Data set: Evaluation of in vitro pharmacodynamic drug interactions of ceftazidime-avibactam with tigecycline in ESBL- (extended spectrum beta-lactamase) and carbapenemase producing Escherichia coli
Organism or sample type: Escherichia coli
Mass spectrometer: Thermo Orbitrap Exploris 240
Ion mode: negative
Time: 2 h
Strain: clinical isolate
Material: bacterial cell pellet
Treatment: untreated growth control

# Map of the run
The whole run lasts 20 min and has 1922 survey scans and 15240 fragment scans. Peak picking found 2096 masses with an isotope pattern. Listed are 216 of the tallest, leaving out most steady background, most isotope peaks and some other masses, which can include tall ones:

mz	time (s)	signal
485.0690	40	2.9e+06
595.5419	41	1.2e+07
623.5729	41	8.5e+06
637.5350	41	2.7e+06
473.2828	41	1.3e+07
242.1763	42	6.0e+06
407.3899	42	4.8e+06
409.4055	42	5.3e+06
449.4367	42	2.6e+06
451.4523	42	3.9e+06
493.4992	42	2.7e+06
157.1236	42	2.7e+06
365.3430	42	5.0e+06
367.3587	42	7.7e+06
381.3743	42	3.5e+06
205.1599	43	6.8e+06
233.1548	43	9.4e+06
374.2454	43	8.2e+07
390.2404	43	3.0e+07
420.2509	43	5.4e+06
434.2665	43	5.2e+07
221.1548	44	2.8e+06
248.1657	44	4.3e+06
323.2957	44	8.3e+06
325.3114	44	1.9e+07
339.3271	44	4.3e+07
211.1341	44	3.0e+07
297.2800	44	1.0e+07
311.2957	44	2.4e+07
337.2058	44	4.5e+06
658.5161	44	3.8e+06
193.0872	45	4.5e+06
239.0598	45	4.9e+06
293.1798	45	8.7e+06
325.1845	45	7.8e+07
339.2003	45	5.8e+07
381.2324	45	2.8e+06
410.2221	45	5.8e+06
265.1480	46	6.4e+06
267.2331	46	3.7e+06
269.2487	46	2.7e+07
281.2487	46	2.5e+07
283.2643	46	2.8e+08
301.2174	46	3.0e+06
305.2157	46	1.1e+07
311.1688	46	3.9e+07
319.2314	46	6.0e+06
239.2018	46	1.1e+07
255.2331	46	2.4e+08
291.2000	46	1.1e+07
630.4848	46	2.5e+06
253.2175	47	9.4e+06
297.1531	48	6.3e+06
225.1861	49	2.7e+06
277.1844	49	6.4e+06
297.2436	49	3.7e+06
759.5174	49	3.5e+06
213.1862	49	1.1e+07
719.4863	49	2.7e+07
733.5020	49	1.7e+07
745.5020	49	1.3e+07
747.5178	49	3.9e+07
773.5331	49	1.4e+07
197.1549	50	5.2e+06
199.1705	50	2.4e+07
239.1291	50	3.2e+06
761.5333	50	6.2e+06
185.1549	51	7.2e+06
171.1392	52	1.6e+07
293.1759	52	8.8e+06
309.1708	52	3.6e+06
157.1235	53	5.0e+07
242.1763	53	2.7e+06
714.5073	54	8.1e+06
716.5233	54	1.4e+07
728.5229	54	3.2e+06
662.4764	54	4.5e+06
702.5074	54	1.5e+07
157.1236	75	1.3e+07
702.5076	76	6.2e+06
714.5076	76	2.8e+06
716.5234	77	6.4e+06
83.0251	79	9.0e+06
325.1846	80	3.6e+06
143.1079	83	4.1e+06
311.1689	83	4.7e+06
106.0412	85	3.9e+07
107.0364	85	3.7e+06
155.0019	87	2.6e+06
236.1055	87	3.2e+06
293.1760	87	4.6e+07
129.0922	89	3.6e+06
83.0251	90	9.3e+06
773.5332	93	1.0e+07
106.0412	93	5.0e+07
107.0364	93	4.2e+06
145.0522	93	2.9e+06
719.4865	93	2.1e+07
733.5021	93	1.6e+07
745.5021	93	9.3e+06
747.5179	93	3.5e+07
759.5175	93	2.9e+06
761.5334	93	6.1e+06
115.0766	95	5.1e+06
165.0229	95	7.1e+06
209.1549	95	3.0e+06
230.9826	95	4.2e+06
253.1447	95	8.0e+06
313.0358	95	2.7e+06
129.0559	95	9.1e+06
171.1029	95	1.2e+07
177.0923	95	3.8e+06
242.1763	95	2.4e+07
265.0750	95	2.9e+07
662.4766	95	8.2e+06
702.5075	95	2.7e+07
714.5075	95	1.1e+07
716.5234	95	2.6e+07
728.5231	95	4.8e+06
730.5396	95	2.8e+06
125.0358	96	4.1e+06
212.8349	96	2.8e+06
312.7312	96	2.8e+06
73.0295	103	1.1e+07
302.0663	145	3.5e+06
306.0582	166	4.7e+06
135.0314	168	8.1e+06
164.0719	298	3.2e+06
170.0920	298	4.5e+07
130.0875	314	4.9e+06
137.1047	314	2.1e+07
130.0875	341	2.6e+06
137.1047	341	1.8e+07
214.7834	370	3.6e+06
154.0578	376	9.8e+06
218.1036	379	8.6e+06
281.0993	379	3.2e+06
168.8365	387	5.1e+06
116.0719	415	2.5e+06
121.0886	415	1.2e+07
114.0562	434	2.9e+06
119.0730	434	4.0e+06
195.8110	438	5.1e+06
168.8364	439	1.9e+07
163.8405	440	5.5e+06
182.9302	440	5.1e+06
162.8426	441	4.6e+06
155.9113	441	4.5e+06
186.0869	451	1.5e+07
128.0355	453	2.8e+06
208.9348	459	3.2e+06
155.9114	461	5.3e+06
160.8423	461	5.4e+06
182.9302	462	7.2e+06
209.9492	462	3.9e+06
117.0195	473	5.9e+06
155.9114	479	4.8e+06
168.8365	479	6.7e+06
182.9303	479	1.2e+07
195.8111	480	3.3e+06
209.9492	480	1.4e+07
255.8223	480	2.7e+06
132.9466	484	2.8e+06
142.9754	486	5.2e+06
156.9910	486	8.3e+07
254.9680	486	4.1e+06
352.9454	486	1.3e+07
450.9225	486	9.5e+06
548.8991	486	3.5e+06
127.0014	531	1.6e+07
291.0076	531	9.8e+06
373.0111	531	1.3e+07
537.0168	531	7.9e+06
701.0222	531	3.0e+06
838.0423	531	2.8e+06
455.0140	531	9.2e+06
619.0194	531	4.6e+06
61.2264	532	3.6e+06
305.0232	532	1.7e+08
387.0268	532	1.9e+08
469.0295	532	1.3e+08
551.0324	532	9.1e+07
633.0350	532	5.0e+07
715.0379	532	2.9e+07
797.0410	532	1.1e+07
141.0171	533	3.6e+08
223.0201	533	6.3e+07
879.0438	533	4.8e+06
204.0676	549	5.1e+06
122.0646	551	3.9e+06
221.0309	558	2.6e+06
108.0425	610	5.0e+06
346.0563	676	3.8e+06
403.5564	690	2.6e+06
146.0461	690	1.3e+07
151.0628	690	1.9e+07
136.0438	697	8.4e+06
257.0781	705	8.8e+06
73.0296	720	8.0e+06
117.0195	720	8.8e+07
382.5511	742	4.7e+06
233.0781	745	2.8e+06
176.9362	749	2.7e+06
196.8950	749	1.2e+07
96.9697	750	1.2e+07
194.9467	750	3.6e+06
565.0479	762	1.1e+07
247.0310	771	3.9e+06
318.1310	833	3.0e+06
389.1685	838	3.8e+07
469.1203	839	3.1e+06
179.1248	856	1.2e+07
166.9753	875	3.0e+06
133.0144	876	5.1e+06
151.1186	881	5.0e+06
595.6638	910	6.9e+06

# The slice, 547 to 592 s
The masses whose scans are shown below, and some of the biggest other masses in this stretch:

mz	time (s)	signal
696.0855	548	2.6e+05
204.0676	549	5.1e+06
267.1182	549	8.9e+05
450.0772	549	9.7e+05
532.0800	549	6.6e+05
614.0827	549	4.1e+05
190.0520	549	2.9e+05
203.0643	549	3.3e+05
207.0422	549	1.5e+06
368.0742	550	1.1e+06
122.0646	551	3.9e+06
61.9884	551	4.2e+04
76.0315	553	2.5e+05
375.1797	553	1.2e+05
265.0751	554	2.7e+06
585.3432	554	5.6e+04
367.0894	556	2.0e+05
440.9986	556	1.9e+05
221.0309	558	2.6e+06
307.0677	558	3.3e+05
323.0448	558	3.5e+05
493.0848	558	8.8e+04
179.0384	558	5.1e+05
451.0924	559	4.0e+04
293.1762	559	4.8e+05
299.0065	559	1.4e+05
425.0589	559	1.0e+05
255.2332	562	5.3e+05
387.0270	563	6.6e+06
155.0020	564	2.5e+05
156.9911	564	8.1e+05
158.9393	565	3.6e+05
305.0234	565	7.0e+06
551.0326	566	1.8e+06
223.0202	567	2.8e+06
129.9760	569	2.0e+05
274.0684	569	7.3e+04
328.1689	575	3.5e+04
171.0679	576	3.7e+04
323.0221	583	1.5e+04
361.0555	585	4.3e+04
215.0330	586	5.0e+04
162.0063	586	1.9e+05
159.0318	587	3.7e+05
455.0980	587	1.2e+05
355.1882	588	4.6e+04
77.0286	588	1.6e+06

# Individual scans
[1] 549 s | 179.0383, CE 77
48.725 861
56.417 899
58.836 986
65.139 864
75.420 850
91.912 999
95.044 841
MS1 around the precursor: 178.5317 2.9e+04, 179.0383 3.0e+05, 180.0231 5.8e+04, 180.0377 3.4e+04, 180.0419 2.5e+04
The ion is C6H11O4S-. A better scan would help confirm this. Much of the strong signal is not assigned to this ion.

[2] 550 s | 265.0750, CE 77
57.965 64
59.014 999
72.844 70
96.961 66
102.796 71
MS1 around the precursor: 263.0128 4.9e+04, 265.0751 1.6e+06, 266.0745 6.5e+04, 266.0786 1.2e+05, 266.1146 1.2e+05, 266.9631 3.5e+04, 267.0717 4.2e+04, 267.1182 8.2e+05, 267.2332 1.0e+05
Tentative composition C10H17O6S-.
Annotated peaks:
- 59.014 = C2H3O2-
- 96.961 = HO4S-

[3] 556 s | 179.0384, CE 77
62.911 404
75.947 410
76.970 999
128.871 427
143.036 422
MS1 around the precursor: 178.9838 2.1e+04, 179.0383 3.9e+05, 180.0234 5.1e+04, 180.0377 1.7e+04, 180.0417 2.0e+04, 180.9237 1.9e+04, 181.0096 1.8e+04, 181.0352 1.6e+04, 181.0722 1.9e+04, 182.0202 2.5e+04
The ion is C6H11O4S-.
Annotated peaks:
- 76.970 = CHO2S-
- 143.036 = C6H7O4-

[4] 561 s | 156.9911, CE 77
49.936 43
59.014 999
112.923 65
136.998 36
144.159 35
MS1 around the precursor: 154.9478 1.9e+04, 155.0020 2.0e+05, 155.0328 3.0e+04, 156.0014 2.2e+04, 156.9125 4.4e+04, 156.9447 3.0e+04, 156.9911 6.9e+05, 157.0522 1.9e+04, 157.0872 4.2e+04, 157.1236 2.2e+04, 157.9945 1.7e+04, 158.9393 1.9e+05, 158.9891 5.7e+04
Precursor loses H3PO4 to 59.014.

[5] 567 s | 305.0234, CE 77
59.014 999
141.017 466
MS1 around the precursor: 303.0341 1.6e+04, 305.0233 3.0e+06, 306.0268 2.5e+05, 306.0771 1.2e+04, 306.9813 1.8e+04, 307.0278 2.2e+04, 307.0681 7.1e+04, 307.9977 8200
Probably not a sample metabolite as such: salt cluster ion, C8H12O8Na3-. A better scan would help confirm this.

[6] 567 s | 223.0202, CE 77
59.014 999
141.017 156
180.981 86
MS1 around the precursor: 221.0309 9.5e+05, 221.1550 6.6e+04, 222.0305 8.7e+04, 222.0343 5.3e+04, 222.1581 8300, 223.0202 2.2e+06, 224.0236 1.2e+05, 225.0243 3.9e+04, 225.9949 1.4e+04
Probably not a sample metabolite as such: salt cluster ion, C6H9O6Na2-.

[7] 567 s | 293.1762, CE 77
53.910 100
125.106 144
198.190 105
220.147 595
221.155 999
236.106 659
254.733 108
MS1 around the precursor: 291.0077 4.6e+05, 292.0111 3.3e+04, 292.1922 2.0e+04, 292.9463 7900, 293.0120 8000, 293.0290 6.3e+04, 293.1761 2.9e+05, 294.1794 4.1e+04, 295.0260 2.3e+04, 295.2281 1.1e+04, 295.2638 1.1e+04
Tentative formulas, best first: C17H25O4- 0.81.

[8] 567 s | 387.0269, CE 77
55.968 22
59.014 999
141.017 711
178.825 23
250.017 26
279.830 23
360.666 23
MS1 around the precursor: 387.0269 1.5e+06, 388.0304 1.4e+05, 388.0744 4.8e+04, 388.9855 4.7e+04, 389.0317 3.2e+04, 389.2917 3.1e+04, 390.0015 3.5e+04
Probably not a sample metabolite as such: salt cluster ion, C10H15O10Na4-. A better scan would help confirm this.

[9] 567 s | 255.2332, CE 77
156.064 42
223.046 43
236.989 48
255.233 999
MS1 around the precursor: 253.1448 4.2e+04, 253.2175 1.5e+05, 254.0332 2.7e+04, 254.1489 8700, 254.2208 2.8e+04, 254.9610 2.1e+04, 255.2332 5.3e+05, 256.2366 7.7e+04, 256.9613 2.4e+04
The ion is C16H31O2-.

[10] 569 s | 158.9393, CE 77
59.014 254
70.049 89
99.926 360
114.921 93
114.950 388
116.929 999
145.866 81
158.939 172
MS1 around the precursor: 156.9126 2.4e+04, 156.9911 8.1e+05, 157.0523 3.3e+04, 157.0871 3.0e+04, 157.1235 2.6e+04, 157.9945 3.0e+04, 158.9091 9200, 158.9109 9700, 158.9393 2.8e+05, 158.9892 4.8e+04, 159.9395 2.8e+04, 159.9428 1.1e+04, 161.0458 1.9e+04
Reads as inorganic or metal-containing ion.

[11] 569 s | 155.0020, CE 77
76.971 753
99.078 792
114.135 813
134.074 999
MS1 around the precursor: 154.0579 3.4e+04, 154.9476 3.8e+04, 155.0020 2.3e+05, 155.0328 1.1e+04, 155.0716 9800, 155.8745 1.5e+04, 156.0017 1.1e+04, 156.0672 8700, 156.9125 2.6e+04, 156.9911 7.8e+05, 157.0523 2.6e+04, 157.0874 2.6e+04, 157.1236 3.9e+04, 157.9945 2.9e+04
Tentative composition C3H7O5S-. A better scan would help confirm this.

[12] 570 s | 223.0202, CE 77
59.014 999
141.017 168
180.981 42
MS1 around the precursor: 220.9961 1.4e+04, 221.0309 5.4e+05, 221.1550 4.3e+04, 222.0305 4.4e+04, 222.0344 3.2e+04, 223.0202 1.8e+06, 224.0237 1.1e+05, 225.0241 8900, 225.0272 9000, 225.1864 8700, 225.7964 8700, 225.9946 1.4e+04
Probably not a sample metabolite as such: salt cluster ion, C6H9O6Na2-.

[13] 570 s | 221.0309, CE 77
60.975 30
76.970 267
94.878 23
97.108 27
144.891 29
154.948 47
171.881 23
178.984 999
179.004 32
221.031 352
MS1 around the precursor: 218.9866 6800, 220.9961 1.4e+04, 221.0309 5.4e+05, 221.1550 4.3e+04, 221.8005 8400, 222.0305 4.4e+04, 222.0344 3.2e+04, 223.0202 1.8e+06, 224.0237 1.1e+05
Reads as inorganic or metal-containing ion.

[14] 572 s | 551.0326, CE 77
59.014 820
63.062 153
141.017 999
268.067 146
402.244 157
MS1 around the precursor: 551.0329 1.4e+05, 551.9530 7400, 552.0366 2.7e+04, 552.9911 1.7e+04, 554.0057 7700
Probably not a sample metabolite as such: salt cluster ion, C14H21O14Na6-. A better scan would help confirm this.

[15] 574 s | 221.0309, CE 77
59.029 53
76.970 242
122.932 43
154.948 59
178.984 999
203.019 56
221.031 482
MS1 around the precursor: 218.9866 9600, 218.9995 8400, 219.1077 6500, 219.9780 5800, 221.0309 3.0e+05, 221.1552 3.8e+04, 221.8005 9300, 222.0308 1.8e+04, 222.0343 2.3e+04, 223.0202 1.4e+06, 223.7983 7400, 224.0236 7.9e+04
Reads as inorganic or metal-containing ion.

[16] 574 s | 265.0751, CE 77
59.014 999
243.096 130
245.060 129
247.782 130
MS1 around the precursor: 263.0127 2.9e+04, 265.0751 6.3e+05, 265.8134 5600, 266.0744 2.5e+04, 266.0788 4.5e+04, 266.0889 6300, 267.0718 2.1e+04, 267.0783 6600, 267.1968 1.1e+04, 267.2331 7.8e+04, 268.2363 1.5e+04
Tentative composition C10H17O6S-.
Annotated peaks:
- 59.014 = C2H3O2-

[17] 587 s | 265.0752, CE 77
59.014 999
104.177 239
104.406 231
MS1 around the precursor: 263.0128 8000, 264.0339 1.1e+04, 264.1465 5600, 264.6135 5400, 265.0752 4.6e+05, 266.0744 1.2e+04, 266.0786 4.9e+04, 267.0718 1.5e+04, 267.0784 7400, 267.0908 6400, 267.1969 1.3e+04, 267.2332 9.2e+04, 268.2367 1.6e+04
Tentative composition C10H17O6S-. A better scan would help confirm this.
Annotated peaks:
- 59.014 = C2H3O2-

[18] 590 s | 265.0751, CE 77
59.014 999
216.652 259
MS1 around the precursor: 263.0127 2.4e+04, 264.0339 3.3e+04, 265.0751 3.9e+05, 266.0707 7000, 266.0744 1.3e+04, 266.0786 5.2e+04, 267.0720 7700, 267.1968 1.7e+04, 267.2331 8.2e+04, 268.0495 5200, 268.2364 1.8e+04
Tentative composition C10H17O6S-. A better scan would help confirm this.
Annotated peaks:
- 59.014 = C2H3O2-

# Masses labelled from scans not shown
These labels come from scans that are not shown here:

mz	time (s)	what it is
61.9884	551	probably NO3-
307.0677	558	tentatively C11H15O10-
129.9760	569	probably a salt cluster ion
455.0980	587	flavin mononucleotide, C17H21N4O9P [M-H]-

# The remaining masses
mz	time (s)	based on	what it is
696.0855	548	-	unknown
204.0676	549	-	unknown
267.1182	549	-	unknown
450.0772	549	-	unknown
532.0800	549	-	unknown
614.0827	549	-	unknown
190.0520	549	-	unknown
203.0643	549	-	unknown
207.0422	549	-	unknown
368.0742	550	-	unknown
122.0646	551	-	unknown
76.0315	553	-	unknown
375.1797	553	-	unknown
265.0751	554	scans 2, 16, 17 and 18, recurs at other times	tentatively C10H17O6S- (perhaps background, or a peak's tail)
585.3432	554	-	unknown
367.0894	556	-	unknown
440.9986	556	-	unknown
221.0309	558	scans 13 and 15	probably an inorganic or metal-containing ion
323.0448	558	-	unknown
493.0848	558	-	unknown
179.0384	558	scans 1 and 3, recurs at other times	probably C6H11O4S- (the spectrum may be mixed) (perhaps background, or a peak's tail)
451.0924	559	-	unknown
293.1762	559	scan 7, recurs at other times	unknown (perhaps background, or a peak's tail)
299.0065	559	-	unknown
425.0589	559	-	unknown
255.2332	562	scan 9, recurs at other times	probably C16H31O2- (perhaps background, or a peak's tail)
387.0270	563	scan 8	probably a salt cluster ion
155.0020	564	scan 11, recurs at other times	tentatively C3H7O5S- (perhaps background, or a peak's tail)
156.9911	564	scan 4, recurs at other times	unknown (perhaps background, or a peak's tail)
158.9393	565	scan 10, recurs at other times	probably an inorganic or metal-containing ion (perhaps background, or a peak's tail)
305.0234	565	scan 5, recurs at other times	probably a salt cluster ion (perhaps background, or a peak's tail)
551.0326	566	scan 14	probably a salt cluster ion
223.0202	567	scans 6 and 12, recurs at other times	probably a salt cluster ion (perhaps background, or a peak's tail)
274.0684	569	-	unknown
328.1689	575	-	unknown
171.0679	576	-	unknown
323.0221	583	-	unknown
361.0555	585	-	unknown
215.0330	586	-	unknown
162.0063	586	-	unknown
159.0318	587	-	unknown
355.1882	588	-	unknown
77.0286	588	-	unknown